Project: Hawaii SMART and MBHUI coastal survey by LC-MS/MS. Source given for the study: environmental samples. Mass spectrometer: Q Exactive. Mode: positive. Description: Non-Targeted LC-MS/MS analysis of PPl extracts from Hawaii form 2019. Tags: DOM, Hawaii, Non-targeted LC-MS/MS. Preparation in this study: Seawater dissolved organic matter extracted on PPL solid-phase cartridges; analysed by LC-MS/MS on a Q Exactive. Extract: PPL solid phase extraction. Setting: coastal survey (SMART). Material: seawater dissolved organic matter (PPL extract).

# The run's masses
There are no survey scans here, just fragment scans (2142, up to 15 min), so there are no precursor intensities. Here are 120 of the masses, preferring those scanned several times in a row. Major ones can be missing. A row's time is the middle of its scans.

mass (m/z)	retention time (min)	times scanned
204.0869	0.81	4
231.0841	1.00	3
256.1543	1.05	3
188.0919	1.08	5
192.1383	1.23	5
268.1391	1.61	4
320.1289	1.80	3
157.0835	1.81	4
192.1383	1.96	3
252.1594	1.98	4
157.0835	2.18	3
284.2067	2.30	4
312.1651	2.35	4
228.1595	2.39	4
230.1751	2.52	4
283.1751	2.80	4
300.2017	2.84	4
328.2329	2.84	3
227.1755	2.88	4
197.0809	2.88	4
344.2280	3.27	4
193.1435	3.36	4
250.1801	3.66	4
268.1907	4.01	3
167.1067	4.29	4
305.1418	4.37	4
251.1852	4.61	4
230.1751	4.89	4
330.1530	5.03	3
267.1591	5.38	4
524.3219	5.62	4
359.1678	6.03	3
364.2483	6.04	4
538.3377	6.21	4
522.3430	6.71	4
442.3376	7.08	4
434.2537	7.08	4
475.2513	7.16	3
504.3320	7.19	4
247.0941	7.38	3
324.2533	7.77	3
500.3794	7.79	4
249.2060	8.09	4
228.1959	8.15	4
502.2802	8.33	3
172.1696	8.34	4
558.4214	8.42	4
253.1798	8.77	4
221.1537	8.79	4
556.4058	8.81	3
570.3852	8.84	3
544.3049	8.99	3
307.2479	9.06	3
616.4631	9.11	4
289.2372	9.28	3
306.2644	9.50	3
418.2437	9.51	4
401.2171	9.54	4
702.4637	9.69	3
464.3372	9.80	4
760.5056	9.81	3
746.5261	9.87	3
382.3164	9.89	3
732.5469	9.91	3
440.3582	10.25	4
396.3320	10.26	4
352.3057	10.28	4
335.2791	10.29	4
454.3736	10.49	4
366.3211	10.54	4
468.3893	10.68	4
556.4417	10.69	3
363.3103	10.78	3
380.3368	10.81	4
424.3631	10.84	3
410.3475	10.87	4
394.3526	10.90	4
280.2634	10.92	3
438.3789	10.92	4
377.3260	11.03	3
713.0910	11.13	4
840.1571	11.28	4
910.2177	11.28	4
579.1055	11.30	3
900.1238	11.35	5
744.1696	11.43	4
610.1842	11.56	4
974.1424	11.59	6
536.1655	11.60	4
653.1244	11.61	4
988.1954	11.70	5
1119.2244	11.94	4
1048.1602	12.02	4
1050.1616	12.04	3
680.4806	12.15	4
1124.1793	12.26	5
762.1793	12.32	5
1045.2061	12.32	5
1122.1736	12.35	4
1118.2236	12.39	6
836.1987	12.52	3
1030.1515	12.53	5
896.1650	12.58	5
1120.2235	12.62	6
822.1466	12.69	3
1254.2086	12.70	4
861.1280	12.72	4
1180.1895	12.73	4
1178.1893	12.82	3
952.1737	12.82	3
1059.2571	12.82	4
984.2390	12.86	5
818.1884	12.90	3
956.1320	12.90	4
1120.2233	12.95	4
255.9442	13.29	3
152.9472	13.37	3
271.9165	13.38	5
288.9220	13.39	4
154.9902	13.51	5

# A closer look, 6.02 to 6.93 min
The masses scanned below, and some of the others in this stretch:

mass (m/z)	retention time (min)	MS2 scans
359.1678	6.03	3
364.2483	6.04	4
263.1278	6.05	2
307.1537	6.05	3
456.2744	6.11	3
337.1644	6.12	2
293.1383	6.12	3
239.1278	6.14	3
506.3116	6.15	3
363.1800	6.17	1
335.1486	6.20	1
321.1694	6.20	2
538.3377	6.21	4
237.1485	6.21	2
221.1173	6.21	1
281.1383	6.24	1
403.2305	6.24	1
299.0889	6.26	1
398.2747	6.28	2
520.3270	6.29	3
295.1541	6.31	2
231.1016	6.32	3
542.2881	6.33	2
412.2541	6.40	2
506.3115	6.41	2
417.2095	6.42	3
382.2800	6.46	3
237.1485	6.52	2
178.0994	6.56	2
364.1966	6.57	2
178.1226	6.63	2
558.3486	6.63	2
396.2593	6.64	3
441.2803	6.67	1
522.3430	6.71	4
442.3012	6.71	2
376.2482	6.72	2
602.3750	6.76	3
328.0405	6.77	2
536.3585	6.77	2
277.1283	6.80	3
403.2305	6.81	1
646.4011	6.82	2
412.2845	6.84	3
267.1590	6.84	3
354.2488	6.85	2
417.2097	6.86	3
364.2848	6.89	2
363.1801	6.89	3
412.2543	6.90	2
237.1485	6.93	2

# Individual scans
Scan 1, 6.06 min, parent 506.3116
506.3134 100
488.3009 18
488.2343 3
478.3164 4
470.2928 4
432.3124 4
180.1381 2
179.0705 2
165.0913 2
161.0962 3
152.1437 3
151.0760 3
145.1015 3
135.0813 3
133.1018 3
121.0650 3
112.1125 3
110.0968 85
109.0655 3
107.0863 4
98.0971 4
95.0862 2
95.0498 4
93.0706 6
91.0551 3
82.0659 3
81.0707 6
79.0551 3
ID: Tentative composition C28H44NO7+. Estimated probability 0.86.
Peak formulas, by exact mass:
- 81.0707: C6H9+
- 91.0551: C7H7+
- 93.0706: C7H9+
- 95.0498: C6H7O+
- 98.0971: C6H12N+
- 107.0863: C8H11+
- 110.0968: C7H12N+
- 432.3124: C26H42NO4+ (C2H2O3 lost)
- 478.3164: C27H44NO6+ (CO lost)
- 488.3009: C28H42NO6+ (H2O lost)
- 506.3134: C28H44NO7+ precursor

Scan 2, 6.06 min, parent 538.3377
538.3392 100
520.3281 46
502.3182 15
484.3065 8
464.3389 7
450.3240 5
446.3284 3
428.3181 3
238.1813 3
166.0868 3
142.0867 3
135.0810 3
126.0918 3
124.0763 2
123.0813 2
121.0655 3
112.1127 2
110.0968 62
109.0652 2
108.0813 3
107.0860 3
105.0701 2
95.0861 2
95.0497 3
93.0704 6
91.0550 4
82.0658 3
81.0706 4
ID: Composition C29H48NO8+; not identified further. Estimated probability 0.94.
Peak formulas, by exact mass:
- 81.0706: C6H9+
- 82.0658: C5H8N+
- 91.0550: C7H7+
- 93.0704: C7H9+
- 95.0497: C6H7O+
- 95.0861: C7H11+
- 107.0860: C8H11+
- 108.0813: C7H10N+
- 110.0968: C7H12N+
- 121.0655: C8H9O+
- 126.0918: C7H12NO+
- 135.0810: C9H11O+
- 142.0867: C7H12NO2+
- 166.0868: C9H12NO2+
- 238.1813: C14H24NO2+
- 428.3181: C27H42NO3+
- 446.3284: C27H44NO4+ (C2H4O4 lost)
- 464.3389: C27H46NO5+ (C2H2O3 lost)
- 484.3065: C29H42NO5+ (3 H2O lost)
- 502.3182: C29H44NO6+ (2 H2O lost)
- 520.3281: C29H46NO7+ (H2O lost)
- 538.3392: C29H48NO8+ precursor

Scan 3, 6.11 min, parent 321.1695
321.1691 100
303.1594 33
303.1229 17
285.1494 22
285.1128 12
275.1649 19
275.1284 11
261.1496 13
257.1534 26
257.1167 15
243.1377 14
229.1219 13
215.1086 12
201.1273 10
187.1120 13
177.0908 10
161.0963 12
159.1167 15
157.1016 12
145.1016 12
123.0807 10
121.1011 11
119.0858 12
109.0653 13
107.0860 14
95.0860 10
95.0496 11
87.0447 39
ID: C18H25O5+; most likely C18H24O5 as [M+H]+. No structure assigned. Estimated probability 0.86.
Peak formulas, by exact mass:
- 87.0447: C4H7O2+
- 95.0496: C6H7O+
- 95.0860: C7H11+
- 107.0860: C8H11+
- 109.0653: C7H9O+
- 119.0858: C9H11+
- 121.1011: C9H13+
- 123.0807: C8H11O+
- 145.1016: C11H13+
- 157.1016: C12H13+
- 159.1167: C12H15+
- 161.0963: C11H13O+
- 177.0908: C11H13O2+
- 187.1120: C13H15O+
- 201.1273: C14H17O+
- 229.1219: C15H17O2+ (C3H8O3 lost)
- 243.1377: C16H19O2+ (C2H6O3 lost)
- 257.1534: C17H21O2+ (CH2O2 + H2O lost)
- 261.1496: C16H21O3+ (C2H4O2 lost)
- 275.1284: C16H19O4+ (C2H6O lost)
- 275.1649: C17H23O3+ (CH2O2 lost)
- 285.1494: C18H21O3+ (2 H2O lost)
- 303.1594: C18H23O4+ (H2O lost)
- 321.1691: C18H25O5+ precursor

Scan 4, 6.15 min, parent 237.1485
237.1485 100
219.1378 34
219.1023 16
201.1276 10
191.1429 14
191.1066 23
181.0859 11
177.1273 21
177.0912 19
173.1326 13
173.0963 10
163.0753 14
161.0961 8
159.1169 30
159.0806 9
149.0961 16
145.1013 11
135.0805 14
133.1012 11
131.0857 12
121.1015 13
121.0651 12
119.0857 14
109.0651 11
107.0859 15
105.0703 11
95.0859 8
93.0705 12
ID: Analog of parthenolide (C=C1C(=O)OC2C1CCC(C)=CCCC1(C)OC21); mass difference -12.0000, -C. Likely C14H20O3, observed as [M+H]+. The formula is firmer than the structure.
Peak formulas, by exact mass:
- 93.0705: C7H9+
- 95.0859: C7H11+
- 105.0703: C8H9+
- 107.0859: C8H11+
- 109.0651: C7H9O+
- 119.0857: C9H11+
- 121.0651: C8H9O+
- 121.1015: C9H13+
- 131.0857: C10H11+
- 133.1012: C10H13+
- 135.0805: C9H11O+
- 145.1013: C11H13+ (C3H8O3 lost)
- 149.0961: C10H13O+ (C4H8O2 lost)
- 159.0806: C11H11O+
- 159.1169: C12H15+ (C2H6O3 lost)
- 161.0961: C11H13O+ (C3H8O2 lost)
- 163.0753: C10H11O2+ (C4H10O lost)
- 173.0963: C12H13O+
- 173.1326: C13H17+ (CH2O2 + H2O lost)
- 177.0912: C11H13O2+ (C3H8O lost)
- 177.1273: C12H17O+ (C2H4O2 lost)
- 191.1066: C12H15O2+ (C2H6O lost)
- 191.1429: C13H19O+ (CH2O2 lost)
- 201.1276: C14H17O+ (2 H2O lost)
- 219.1378: C14H19O2+ (H2O lost)
- 237.1485: C14H21O3+ precursor

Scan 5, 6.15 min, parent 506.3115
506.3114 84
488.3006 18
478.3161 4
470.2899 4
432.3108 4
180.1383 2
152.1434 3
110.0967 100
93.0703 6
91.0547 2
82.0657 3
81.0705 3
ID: Tentative composition C28H44NO7+. Estimated probability 0.86.
Peak formulas, by exact mass:
- 93.0703: C7H9+
- 110.0967: C7H12N+
- 432.3108: C26H42NO4+ (C2H2O3 lost)
- 488.3006: C28H42NO6+ (H2O lost)
- 506.3114: C28H44NO7+ precursor

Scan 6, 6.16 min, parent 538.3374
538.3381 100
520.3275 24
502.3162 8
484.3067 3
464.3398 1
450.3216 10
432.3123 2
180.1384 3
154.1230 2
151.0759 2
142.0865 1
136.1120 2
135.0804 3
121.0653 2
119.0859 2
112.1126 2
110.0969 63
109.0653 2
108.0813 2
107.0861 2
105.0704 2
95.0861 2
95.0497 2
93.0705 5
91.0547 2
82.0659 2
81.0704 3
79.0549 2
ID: Composition C29H48NO8+; not identified further. Estimated probability 0.94.
Peak formulas, by exact mass:
- 81.0704: C6H9+
- 93.0705: C7H9+
- 110.0969: C7H12N+
- 135.0804: C9H11O+
- 180.1384: C11H18NO+
- 450.3216: C26H44NO5+ (C3H4O3 lost)
- 484.3067: C29H42NO5+ (3 H2O lost)
- 502.3162: C29H44NO6+ (2 H2O lost)
- 520.3275: C29H46NO7+ (H2O lost)
- 538.3381: C29H48NO8+ precursor

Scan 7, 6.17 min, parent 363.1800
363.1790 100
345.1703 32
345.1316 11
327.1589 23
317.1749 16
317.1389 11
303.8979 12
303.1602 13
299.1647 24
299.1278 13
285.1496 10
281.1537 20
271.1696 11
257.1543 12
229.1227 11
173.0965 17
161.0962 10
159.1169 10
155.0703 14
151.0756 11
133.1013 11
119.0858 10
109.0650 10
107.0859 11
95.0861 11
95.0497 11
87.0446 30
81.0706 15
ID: C20H27O6+; most likely C20H26O6 as [M+H]+. No structure assigned. Estimated probability 0.90.
Peak formulas, by exact mass:
- 81.0706: C6H9+
- 87.0446: C4H7O2+
- 95.0497: C6H7O+
- 95.0861: C7H11+
- 107.0859: C8H11+
- 109.0650: C7H9O+
- 119.0858: C9H11+
- 133.1013: C10H13+
- 151.0756: C9H11O2+
- 155.0703: C8H11O3+
- 159.1169: C12H15+
- 161.0962: C11H13O+
- 173.0965: C12H13O+
- 229.1227: C15H17O2+
- 257.1543: C17H21O2+
- 271.1696: C18H23O2+ (C2H4O4 lost)
- 281.1537: C19H21O2+
- 285.1496: C18H21O3+ (C2H6O3 lost)
- 299.1278: C18H19O4+
- 299.1647: C19H23O3+ (CH2O2 + H2O lost)
- 303.1602: C18H23O4+ (C2H4O2 lost)
- 317.1389: C18H21O5+ (C2H6O lost)
- 317.1749: C19H25O4+ (CH2O2 lost)
- 327.1589: C20H23O4+ (2 H2O lost)
- 345.1703: C20H25O5+ (H2O lost)
- 363.1790: C20H27O6+ precursor

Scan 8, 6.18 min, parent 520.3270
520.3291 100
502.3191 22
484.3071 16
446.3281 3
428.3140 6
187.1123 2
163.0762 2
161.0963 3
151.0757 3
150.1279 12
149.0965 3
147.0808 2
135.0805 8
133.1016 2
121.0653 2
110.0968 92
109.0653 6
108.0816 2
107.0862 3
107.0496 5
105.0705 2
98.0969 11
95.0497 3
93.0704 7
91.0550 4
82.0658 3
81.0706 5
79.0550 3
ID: Composition C29H46NO7+; not identified further. Estimated probability 0.94.
Peak formulas, by exact mass:
- 81.0706: C6H9+
- 91.0550: C7H7+
- 93.0704: C7H9+
- 98.0969: C6H12N+
- 107.0496: C7H7O+
- 109.0653: C7H9O+
- 110.0968: C7H12N+
- 135.0805: C9H11O+
- 150.1279: C10H16N+
- 484.3071: C29H42NO5+ (2 H2O lost)
- 520.3291: C29H46NO7+ precursor

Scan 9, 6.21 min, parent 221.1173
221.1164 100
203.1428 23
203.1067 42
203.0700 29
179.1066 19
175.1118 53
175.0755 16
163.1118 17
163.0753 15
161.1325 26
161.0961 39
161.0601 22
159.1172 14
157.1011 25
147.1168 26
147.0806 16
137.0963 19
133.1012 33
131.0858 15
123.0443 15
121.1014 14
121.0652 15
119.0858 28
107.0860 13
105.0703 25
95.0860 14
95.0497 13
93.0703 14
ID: Composition C13H17O3+; not identified further. Estimated probability 1.00.
Peak formulas, by exact mass:
- 93.0703: C7H9+
- 95.0497: C6H7O+
- 95.0860: C7H11+
- 105.0703: C8H9+
- 107.0860: C8H11+
- 119.0858: C9H11+
- 121.0652: C8H9O+
- 121.1014: C9H13+
- 123.0443: C7H7O2+ (C6H10O lost)
- 131.0858: C10H11+ (C3H6O3 lost)
- 133.1012: C10H13+ (C3H4O3 lost)
- 137.0963: C9H13O+ (C4H4O2 lost)
- 147.0806: C10H11O+ (C3H6O2 lost)
- 147.1168: C11H15+ (C2H2O3 lost)
- 157.1011: C12H13+ (CH2O2 + H2O lost)
- 159.1172: C12H15+ (CH2O3 lost)
- 161.0601: C10H9O2+ (C3H8O lost)
- 161.0961: C11H13O+ (C2H4O2 lost)
- 163.0753: C10H11O2+ (C3H6O lost)
- 163.1118: C11H15O+ (C2H2O2 lost)
- 175.0755: C11H11O2+ (C2H6O lost)
- 175.1118: C12H15O+ (CH2O2 lost)
- 179.1066: C11H15O2+ (C2H2O lost)
- 203.1067: C13H15O2+ (H2O lost)
- 221.1164: C13H17O3+ precursor

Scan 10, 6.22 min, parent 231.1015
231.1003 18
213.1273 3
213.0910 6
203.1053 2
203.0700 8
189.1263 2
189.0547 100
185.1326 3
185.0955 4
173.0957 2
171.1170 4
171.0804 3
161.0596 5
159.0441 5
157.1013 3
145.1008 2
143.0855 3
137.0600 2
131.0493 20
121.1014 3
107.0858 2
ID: Composition C14H15O3+; not identified further. Estimated probability 1.00. Class: Coumarins and derivatives.
Peak formulas, by exact mass:
- 131.0493: C9H7O+
- 159.0441: C10H7O2+ (C4H8O lost)
- 161.0596: C10H9O2+ (C4H6O lost)
- 189.0547: C11H9O3+ (C3H6 lost)
- 203.0700: C12H11O3+ (C2H4 lost)
- 213.0910: C14H13O2+ (H2O lost)
- 231.1003: C14H15O3+ precursor

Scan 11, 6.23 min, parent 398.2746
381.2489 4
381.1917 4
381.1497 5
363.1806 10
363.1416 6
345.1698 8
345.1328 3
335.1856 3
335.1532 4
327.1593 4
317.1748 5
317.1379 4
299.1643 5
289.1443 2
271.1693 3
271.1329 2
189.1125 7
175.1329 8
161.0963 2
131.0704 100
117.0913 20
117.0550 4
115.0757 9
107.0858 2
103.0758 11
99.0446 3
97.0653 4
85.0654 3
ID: C18H40NO8+; most likely C18H36O8 as [M+NH4]+. No structure assigned. Estimated probability 0.91.
Ranked candidates for C18H36O8 [M+NH4]+:
- CC(O)COC(C)COC(C)COC(C)COC(C)COC(C)C(=O)O (in silico) 0.14
- CC(O)COC(C)COC(C)COC(C)C(=O)OC(C)COC(C)CO 0.05
- none of these 0.81
Peak formulas, by exact mass:
- 103.0758: C5H11O2+
- 115.0757: C6H11O2+
- 117.0913: C6H13O2+
- 131.0704: C6H11O3+
- 175.1329: C9H19O3+
- 189.1125: C9H17O4+

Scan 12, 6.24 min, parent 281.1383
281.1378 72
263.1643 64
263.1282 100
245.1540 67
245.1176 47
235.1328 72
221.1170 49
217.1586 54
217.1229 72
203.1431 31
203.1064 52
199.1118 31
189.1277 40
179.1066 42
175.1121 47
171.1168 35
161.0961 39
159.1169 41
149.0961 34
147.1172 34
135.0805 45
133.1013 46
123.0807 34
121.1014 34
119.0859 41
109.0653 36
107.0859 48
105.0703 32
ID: C15H21O5+; most likely C15H20O5 as [M+H]+. No structure assigned. Estimated probability 0.84.
Peak formulas, by exact mass:
- 105.0703: C8H9+
- 107.0859: C8H11+
- 109.0653: C7H9O+
- 119.0859: C9H11+
- 121.1014: C9H13+
- 123.0807: C8H11O+
- 133.1013: C10H13+
- 135.0805: C9H11O+
- 147.1172: C11H15+
- 149.0961: C10H13O+
- 159.1169: C12H15+
- 161.0961: C11H13O+
- 171.1168: C13H15+
- 175.1121: C12H15O+
- 179.1066: C11H15O2+
- 189.1277: C13H17O+ (C2H4O4 lost)
- 199.1118: C14H15O+
- 203.1064: C13H15O2+ (C2H6O3 lost)
- 203.1431: C14H19O+ (CH2O4 lost)
- 217.1229: C14H17O2+ (CH2O2 + H2O lost)
- 221.1170: C13H17O3+ (C2H4O2 lost)
- 235.1328: C14H19O3+ (CH2O2 lost)
- 245.1176: C15H17O3+ (2 H2O lost)
- 263.1282: C15H19O4+ (H2O lost)
- 281.1378: C15H21O5+ precursor

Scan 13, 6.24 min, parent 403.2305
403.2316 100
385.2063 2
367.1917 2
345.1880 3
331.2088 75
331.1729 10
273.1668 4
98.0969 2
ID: Comes out with scan 11, and together they fit one molecule, C18H36O8, as [M+NH4]+ there and [M+Na]+ here. The ion is then C18H36NaO8+.
Ranked candidates for C18H36O8 [M+Na]+:
- CCC(C)COCCOCCOCCOCCOCCOCCC(=O)O 0.27
- CCCCCOCCOCCOCCOCCOCCOCCC(=O)O 0.22
- CC(O)COC(C)COC(C)COC(C)COC(C)COCCC(=O)O 0.05
- none of these 0.46
Peak formulas, by exact mass:
- 331.1729: C14H28NaO7+ (C4H8O lost)
- 331.2088: C15H32NaO6+ (C3H4O2 lost)
- 403.2316: C18H36NaO8+ precursor

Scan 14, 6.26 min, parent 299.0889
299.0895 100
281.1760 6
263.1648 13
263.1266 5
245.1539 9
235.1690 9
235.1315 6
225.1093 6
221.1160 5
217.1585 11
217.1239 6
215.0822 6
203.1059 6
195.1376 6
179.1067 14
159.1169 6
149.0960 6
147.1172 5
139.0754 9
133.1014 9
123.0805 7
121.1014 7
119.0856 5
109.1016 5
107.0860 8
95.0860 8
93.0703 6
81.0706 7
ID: Tentative composition C15H16NaO5+. Estimated probability 0.60.
Peak formulas, by exact mass:
- 81.0706: C6H9+
- 93.0703: C7H9+
- 95.0860: C7H11+
- 107.0860: C8H11+
- 109.1016: C8H13+
- 119.0856: C9H11+
- 121.1014: C9H13+
- 123.0805: C8H11O+
- 133.1014: C10H13+
- 139.0754: C8H11O2+
- 147.1172: C11H15+
- 149.0960: C10H13O+
- 159.1169: C12H15+
- 179.1067: C11H15O2+
- 299.0895: C15H16NaO5+ precursor

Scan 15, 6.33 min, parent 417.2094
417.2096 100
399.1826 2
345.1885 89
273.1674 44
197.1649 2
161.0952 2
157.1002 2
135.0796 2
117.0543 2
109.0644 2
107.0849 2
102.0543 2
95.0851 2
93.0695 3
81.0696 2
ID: C18H34NaO9+; most likely C18H34O9 as [M+Na]+. No structure assigned. Estimated probability 0.91.
Ranked candidates for C18H34O9 [M+Na]+:
- O=C(O)CCOCCCOCCCOCCCOCCCOCCC(=O)O (in silico) 0.15
- C=CCOCCOCCOCCOCCOCCOCCOCCC(=O)O 0.08
- none of these 0.77
Peak formulas, by exact mass:
- 273.1674: C12H26NaO5+
- 345.1885: C15H30NaO7+ (C3H4O2 lost)
- 417.2096: C18H34NaO9+ precursor

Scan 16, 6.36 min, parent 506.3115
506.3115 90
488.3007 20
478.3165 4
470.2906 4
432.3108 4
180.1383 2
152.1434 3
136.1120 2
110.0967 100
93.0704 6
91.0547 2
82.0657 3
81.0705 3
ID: Tentative composition C28H44NO7+. Estimated probability 0.86.
Peak formulas, by exact mass:
- 93.0704: C7H9+
- 110.0967: C7H12N+
- 432.3108: C26H42NO4+ (C2H2O3 lost)
- 488.3007: C28H42NO6+ (H2O lost)
- 506.3115: C28H44NO7+ precursor

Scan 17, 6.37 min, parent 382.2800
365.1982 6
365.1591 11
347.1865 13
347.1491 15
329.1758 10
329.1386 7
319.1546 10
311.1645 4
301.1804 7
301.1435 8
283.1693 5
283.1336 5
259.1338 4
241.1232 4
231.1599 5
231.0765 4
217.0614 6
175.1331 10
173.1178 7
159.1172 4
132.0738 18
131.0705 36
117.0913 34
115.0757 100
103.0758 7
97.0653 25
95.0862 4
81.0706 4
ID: C18H40NO7+; most likely C18H36O7 as [M+NH4]+. No structure assigned. Estimated probability 0.94.
Peak formulas, by exact mass:
- 81.0706: C6H9+
- 97.0653: C6H9O+
- 103.0758: C5H11O2+
- 115.0757: C6H11O2+
- 117.0913: C6H13O2+
- 131.0705: C6H11O3+
- 159.1172: C12H15+
- 173.1178: C9H17O3+
- 175.1331: C9H19O3+

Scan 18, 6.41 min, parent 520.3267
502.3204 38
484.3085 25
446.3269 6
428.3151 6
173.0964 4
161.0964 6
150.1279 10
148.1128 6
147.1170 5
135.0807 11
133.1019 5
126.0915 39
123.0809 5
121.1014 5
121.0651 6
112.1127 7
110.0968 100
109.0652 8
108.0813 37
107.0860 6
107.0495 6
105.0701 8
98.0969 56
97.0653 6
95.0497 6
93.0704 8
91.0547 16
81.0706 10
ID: Tentative formulas, best first: C29H46NO7+, score 0.68. Under C29H46NO7+: assigned ions: 446.3269 C27H44NO4+, 173.0964 C12H13O+, 161.0964 C11H13O+, 150.1279 C10H16N+, 148.1128 C10H14N+, 147.1170 C11H15+, 135.0807 C9H11O+, 133.1019 C10H13+, 126.0915 C7H12NO+, 123.0809 C8H11O+, 121.1014 C9H13+, 121.0651 C8H9O+, 112.1127 C7H14N+, 110.0968 C7H12N+, 109.0652 C7H9O+, 108.0813 C7H10N+, 107.0860 C8H11+, 107.0495 C7H7O+, 105.0701 C8H9+, 98.0969 C6H12N+, 97.0653 C6H9O+, 95.0497 C6H7O+, 93.0704 C7H9+, 91.0547 C7H7+, 81.0706 C6H9+.

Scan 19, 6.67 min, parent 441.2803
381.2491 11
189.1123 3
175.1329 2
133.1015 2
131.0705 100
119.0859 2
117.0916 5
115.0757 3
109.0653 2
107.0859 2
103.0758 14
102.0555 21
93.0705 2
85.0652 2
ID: Fragments with one fitting formula: 131.0705 C6H11O3+, 117.0916 C6H13O2+, 103.0758 C5H11O2+, 102.0555 C4H8NO2+. Tentative formulas, best first: C19H41N2O9+, score 0.41.

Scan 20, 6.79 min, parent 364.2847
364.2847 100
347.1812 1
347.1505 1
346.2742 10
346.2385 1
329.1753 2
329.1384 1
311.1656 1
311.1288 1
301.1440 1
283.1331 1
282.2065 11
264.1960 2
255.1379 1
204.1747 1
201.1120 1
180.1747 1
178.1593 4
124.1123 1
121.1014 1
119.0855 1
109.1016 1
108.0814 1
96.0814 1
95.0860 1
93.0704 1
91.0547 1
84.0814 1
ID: Composition C22H38NO3+; not identified further. Estimated probability 1.00.
Peak formulas, by exact mass:
- 84.0814: C5H10N+
- 91.0547: C7H7+
- 93.0704: C7H9+
- 95.0860: C7H11+
- 96.0814: C6H10N+
- 108.0814: C7H10N+
- 109.1016: C8H13+
- 119.0855: C9H11+
- 121.1014: C9H13+
- 124.1123: C8H14N+
- 178.1593: C12H20N+
- 180.1747: C12H22N+
- 204.1747: C14H22N+
- 264.1960: C16H26NO2+
- 282.2065: C16H28NO3+ (C6H10 lost)
- 346.2742: C22H36NO2+ (H2O lost)
- 364.2847: C22H38NO3+ precursor

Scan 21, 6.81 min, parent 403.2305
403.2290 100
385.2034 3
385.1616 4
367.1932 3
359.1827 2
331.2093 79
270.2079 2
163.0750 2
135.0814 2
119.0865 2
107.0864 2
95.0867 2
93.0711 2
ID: C18H36NaO8+; most likely C18H36O8 as [M+Na]+. No structure assigned. Estimated probability 0.92.
Ranked candidates for C18H36O8 [M+Na]+:
- CCC(C)COCCOCCOCCOCCOCCOCCC(=O)O 0.27
- CCCCCOCCOCCOCCOCCOCCOCCC(=O)O 0.22
- CC(O)COC(C)COC(C)COC(C)COC(C)COCCC(=O)O 0.05
- none of these 0.46
Peak formulas, by exact mass:
- 331.2093: C15H32NaO6+ (C3H4O2 lost)
- 403.2290: C18H36NaO8+ precursor

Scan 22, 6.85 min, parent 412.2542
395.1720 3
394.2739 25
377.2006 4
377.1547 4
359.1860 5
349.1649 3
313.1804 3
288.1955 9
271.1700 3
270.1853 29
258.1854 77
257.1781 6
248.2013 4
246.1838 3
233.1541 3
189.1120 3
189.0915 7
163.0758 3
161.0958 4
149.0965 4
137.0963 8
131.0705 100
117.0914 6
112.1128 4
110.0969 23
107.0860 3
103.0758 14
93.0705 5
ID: Composition C18H38NO9+; not identified further. This ion alone may not settle the call. Estimated probability 0.96.
Peak formulas, by exact mass:
- 93.0705: C7H9+
- 103.0758: C5H11O2+
- 117.0914: C6H13O2+
- 131.0705: C6H11O3+
- 137.0963: C9H13O+
- 189.0915: C12H13O2+

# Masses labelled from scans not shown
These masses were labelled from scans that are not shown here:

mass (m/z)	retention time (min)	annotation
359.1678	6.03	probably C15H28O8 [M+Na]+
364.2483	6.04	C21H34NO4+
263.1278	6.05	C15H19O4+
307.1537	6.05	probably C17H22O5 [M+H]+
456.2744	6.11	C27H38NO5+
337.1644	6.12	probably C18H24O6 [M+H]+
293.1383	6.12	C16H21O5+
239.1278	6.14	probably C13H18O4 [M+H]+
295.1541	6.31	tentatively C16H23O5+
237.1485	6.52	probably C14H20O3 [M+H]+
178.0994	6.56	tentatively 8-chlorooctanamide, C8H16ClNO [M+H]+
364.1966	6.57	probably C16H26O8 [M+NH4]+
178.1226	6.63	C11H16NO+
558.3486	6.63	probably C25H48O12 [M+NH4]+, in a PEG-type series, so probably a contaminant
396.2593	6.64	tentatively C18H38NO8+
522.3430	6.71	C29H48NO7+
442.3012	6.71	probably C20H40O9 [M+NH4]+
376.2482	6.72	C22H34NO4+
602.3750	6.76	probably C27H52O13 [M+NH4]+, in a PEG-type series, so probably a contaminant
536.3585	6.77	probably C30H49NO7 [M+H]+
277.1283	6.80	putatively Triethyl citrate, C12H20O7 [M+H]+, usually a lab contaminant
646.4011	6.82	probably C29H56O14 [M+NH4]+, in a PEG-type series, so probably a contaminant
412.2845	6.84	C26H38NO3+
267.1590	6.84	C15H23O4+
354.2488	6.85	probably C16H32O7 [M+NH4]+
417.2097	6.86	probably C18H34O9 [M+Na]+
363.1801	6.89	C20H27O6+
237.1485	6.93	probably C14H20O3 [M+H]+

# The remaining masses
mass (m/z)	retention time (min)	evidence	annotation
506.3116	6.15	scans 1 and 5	tentatively C28H44NO7+
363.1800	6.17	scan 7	probably C20H26O6 [M+H]+
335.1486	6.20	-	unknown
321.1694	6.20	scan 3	probably C18H24O5 [M+H]+
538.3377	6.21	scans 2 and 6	C29H48NO8+
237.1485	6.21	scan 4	probably C14H20O3 [M+H]+
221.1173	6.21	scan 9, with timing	probably [M+H-H2O]+ of the molecule that gives 239.1278 (C13H18O4)
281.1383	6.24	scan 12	probably C15H20O5 [M+H]+
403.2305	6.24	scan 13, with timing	probably [M+Na]+ of the molecule that gives 398.2747 (C18H36O8)
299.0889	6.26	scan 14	tentatively C15H16NaO5+
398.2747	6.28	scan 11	probably C18H36O8 [M+NH4]+
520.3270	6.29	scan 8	C29H46NO7+
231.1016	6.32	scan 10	C14H15O3+
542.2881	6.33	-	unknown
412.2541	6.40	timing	probably [M+NH4]+ of the molecule that gives 417.2095 (C18H34O9)
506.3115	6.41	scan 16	tentatively C28H44NO7+
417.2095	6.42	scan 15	probably C18H34O9 [M+Na]+
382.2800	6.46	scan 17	probably C18H36O7 [M+NH4]+
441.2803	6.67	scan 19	unknown
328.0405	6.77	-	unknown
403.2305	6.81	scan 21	probably C18H36O8 [M+Na]+
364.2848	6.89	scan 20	C22H38NO3+
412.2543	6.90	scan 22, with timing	probably [M+NH4]+ of the molecule that gives 417.2097 (C18H34O9)

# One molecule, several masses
- At 6.14 min, 2 masses probably come from one molecule, C13H18O4: 239.1278 [M+H]+ and 221.1173 [M+H-H2O]+.
- At 6.28 min, 2 masses probably come from one molecule, C18H36O8: 398.2747 [M+NH4]+ and 403.2305 [M+Na]+.
- At 6.42 min, 2 masses probably come from one molecule, C18H34O9: 417.2095 [M+Na]+ and 412.2541 [M+NH4]+.
- At 6.86 min, 2 masses probably come from one molecule, C18H34O9: 417.2097 [M+Na]+ and 412.2543 [M+NH4]+.